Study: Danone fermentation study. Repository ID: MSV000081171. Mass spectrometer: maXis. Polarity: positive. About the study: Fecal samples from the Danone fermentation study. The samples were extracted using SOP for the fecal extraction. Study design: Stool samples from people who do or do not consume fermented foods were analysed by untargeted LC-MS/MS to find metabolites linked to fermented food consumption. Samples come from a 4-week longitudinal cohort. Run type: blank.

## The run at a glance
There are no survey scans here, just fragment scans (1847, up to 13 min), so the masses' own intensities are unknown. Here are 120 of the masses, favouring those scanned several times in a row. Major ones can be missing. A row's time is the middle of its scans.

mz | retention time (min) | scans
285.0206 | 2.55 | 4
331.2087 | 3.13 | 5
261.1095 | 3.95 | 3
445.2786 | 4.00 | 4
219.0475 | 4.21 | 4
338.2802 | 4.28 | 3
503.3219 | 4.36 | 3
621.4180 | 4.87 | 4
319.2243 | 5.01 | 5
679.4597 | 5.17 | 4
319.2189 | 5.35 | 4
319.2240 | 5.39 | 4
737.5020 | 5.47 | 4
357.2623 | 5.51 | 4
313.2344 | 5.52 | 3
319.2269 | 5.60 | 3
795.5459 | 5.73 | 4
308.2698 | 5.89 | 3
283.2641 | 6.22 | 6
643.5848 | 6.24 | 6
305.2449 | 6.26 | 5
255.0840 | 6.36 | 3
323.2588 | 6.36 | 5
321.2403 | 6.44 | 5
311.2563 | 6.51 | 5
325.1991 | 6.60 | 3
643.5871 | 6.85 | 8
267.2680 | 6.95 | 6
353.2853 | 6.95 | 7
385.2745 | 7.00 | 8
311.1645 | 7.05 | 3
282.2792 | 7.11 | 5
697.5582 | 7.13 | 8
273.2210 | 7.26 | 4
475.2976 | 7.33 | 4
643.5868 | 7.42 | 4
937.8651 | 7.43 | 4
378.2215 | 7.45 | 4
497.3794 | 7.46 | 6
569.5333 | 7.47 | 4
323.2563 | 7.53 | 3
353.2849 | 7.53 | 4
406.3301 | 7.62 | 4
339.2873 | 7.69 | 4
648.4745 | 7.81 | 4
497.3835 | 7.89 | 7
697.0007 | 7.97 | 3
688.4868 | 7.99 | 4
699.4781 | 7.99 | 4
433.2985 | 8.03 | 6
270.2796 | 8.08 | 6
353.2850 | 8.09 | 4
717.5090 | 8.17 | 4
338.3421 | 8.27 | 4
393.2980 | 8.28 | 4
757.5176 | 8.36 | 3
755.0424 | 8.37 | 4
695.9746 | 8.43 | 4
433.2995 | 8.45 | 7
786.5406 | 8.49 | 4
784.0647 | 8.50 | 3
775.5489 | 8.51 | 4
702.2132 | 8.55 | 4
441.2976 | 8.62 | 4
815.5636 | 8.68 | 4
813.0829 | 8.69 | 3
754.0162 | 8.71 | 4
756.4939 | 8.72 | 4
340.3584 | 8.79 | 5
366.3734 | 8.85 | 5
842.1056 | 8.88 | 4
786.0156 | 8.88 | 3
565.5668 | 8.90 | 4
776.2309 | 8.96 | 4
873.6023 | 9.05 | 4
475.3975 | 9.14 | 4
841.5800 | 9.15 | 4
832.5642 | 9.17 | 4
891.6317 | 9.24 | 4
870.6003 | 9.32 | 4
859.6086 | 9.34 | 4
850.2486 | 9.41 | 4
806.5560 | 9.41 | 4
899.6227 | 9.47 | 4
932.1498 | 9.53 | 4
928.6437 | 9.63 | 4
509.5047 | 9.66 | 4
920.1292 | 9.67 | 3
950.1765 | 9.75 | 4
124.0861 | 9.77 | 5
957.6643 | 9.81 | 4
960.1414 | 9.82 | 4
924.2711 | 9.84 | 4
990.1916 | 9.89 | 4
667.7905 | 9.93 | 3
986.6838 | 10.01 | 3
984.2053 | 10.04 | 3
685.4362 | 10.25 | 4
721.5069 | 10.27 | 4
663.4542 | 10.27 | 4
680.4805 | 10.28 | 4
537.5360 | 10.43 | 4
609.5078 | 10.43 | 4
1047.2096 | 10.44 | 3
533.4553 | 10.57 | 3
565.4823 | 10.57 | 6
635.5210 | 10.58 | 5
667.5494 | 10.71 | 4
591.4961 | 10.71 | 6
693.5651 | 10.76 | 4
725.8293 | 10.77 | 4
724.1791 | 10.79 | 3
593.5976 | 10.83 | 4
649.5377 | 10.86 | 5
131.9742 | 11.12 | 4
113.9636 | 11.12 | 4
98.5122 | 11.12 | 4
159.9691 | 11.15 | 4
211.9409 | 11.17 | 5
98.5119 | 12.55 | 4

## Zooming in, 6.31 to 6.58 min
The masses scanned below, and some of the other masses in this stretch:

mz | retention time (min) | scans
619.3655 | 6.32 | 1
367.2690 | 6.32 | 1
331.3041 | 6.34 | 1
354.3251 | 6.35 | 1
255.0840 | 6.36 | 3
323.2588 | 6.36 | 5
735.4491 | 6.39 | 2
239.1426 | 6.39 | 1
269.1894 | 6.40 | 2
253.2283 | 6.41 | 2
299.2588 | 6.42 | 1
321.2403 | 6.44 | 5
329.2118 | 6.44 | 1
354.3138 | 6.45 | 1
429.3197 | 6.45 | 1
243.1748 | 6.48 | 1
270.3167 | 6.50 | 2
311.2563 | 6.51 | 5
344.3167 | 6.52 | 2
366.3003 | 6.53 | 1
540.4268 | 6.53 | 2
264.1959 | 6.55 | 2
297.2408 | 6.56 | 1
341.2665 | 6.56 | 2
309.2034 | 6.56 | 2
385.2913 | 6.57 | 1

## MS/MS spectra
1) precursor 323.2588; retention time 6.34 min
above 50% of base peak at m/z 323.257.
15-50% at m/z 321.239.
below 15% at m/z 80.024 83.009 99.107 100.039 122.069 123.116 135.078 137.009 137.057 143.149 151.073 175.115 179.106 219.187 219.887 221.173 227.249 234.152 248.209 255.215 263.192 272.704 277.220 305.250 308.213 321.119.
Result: Ion formula probably C20H35O3+. A better scan would help confirm this.

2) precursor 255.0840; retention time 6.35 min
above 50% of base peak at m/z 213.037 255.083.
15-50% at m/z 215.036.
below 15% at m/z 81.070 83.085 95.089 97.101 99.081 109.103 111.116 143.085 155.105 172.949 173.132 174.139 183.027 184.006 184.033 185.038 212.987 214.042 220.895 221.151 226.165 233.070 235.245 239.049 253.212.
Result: [M+H]+ of C16H14OS, probably 2-Isopropylthioxanthone, CC(C)c1ccc2sc3ccccc3c(=O)c2c1. Confidence 0.74. Class: Benzothiophenes.
Peaks: 255.083 = C16H15OS+ (precursor); 213.037 = C13H9OS+ (loss of C3H6); 184.033 = C12H8S+•; 81.070 = C6H9+
Candidates for C16H14OS [M+H]+, with the chance of each: 2-Isopropylthioxanthone, CC(C)c1ccc2sc3ccccc3c(=O)c2c1: 0.74; not listed: 0.26

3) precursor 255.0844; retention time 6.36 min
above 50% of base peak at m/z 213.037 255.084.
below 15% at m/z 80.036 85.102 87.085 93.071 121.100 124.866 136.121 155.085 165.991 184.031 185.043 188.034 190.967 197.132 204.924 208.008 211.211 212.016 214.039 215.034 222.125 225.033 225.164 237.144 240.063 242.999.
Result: [M+H]+ of C16H14OS; probably 2-Isopropylthioxanthone, CC(C)c1ccc2sc3ccccc3c(=O)c2c1 or a near isomer. A better scan would help confirm this. Confidence 0.70.
Peaks: 255.084 = C16H15OS+ (precursor); 213.037 = C13H9OS+ (loss of C3H6)
Candidates for C16H14OS [M+H]+, with the chance of each: 2-Isopropylthioxanthone, CC(C)c1ccc2sc3ccccc3c(=O)c2c1: 0.33; 4-propan-2-ylthioxanthen-9-one, CC(C)c1cccc2c(=O)c3ccccc3sc12: 0.05; 3-propan-2-ylthioxanthen-9-one, CC(C)c1ccc2c(=O)c3ccccc3sc2c1: 0.04; Isopropylthioxanthone, CC(C)c1cccc2sc3ccccc3c(=O)c12: 0.04; not listed: 0.54

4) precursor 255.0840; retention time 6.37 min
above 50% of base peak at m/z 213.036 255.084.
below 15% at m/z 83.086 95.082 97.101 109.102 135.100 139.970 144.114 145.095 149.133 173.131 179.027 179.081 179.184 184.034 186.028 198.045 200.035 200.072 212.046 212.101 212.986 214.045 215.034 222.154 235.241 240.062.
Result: [M+H]+ of C16H14OS; probably 2-Isopropylthioxanthone, CC(C)c1ccc2sc3ccccc3c(=O)c2c1 or a near isomer. Confidence 0.75. Class: Benzothiophenes.
Peaks: 255.084 = C16H15OS+ (precursor); 214.045 = C13H10OS+•; 213.036 = C13H9OS+ (loss of C3H6); 184.034 = C12H8S+•
Candidates for C16H14OS [M+H]+, with the chance of each: 2-Isopropylthioxanthone, CC(C)c1ccc2sc3ccccc3c(=O)c2c1: 0.46; 4-propan-2-ylthioxanthen-9-one, CC(C)c1cccc2c(=O)c3ccccc3sc12: 0.07; 3-propan-2-ylthioxanthen-9-one, CC(C)c1ccc2c(=O)c3ccccc3sc2c1: 0.06; Isopropylthioxanthone, CC(C)c1cccc2sc3ccccc3c(=O)c12: 0.05; not listed: 0.36

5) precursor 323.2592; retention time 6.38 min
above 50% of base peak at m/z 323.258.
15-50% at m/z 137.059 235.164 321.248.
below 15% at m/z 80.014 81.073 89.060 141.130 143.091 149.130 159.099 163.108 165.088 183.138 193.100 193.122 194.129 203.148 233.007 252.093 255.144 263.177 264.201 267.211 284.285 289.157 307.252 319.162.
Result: Ion formula probably C20H35O3+. A better scan would help confirm this.

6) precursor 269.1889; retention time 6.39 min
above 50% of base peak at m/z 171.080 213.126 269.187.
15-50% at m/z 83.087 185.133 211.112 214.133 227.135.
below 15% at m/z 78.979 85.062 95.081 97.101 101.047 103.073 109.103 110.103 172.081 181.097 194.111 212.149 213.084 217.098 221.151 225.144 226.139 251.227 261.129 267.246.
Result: Mass differences fit C4H8 to 213.126. Small ions: 97.101 C7H13+. Ranked ion formulas (unconfirmed): C19H25O+ 0.15.

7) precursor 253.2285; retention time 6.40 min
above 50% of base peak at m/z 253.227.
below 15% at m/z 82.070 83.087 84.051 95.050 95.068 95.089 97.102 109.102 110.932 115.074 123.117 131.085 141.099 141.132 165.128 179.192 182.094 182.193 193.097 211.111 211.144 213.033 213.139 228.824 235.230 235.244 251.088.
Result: Small ions: 165.128 C11H17O+, 123.117 C9H15+, 109.102 C8H13+, 97.102 C7H13+, 95.050 C6H7O+.

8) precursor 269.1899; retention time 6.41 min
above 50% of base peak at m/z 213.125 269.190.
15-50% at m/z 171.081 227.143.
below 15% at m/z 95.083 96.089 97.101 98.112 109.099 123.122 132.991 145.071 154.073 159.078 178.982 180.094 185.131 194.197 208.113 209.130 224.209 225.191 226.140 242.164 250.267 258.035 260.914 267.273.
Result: Mass differences fit C3H6 to 227.143. Small ions: 97.101 C7H13+.

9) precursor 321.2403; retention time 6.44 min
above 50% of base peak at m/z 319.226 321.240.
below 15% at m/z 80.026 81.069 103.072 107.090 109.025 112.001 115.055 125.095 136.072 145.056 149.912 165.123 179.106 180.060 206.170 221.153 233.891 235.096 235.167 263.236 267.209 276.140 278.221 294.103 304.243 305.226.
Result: Ion formula probably C18H34NaO3+. A better scan would help confirm this.

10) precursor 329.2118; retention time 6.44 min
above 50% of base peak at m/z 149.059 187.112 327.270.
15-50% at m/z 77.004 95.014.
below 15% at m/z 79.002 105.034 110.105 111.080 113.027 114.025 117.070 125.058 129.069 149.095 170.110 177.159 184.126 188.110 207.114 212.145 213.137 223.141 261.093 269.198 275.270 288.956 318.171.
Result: Ion formula probably C21H29O3+. Confidence 0.63.
Peaks: 187.112 = C13H15O+; 149.095 = C10H13O+; 149.059 = C9H9O2+; 117.070 = C9H9+; 111.080 = C7H11O+

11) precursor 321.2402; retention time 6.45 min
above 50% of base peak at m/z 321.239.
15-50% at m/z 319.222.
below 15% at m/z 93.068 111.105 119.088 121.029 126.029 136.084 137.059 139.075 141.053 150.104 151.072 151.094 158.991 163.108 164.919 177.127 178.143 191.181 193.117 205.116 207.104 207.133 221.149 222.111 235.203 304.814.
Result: Ion formula probably C18H34NaO3+. A better scan would help confirm this.

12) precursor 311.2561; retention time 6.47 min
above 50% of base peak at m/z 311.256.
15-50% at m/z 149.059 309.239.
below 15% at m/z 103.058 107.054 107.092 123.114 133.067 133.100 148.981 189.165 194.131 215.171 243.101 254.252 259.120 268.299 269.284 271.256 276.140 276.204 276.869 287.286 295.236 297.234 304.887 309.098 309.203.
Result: Ion formula probably C19H35O3+. A better scan would help confirm this.

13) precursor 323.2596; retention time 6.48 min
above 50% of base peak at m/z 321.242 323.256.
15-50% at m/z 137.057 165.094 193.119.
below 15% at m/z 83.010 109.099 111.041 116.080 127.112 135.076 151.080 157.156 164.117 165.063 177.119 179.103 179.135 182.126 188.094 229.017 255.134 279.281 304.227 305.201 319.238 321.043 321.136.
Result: Ion formula probably C20H35O3+. A better scan would help confirm this.

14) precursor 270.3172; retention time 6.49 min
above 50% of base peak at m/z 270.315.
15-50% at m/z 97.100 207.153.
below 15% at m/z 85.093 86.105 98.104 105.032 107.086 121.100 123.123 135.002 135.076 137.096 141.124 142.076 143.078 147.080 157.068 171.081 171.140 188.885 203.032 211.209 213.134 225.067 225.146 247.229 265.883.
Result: Unknown.

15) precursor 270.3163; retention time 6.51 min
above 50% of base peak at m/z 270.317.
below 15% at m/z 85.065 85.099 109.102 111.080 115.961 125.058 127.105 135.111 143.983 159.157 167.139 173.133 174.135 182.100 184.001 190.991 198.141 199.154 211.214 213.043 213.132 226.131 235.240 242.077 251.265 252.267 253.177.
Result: Ion formula probably C18H40N+.

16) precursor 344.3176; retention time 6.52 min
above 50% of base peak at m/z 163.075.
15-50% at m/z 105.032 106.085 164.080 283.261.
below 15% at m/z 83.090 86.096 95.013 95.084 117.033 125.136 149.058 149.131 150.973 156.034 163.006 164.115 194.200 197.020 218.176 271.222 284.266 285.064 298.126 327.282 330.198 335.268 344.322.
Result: Ion formula C20H42NO3+; adduct and structure open. A better scan would help confirm this.

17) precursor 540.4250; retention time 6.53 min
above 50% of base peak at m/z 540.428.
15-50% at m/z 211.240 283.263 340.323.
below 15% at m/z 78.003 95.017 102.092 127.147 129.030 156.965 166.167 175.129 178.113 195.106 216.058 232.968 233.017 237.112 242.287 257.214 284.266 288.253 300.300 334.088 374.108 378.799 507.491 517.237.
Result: Ion formula probably C31H58NO6+.

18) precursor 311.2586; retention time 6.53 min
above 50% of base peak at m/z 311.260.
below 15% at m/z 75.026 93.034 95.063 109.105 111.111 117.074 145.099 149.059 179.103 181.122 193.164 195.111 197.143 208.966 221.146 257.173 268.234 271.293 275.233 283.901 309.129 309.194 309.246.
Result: Ion formula probably C19H35O3+. A better scan would help confirm this.

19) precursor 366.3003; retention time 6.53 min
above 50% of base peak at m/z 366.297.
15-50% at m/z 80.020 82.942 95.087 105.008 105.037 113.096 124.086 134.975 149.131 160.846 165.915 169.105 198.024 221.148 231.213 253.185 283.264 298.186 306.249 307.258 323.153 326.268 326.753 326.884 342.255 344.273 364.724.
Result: Ion formula probably C22H40NO3+.

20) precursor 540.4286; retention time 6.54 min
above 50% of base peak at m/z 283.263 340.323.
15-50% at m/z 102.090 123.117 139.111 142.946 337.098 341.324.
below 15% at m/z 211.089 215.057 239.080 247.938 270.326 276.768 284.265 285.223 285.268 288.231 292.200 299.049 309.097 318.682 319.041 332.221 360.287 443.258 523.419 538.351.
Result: Ion formula probably C31H58NO6+. A better scan would help confirm this.

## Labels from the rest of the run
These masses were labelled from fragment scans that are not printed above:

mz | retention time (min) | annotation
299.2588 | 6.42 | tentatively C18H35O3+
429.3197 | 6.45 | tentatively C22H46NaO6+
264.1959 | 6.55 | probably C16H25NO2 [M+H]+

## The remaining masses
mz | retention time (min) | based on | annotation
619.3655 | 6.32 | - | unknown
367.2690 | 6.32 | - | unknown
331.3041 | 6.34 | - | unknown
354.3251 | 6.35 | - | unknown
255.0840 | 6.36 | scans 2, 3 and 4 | likely 2-Isopropylthioxanthone, C16H14OS [M+H]+, usually a lab contaminant
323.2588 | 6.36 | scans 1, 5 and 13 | tentatively C20H35O3+
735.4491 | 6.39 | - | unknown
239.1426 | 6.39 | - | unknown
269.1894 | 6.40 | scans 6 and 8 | unknown
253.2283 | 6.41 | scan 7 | unknown
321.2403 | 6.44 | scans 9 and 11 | tentatively C18H34NaO3+
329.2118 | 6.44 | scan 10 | tentatively C21H29O3+
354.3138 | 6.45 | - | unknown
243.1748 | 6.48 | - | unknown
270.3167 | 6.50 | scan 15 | tentatively C18H40N+
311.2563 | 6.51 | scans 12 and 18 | tentatively C19H35O3+
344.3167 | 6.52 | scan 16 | probably C20H42NO3+
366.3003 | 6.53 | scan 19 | tentatively C22H40NO3+
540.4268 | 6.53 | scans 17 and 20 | tentatively C31H58NO6+
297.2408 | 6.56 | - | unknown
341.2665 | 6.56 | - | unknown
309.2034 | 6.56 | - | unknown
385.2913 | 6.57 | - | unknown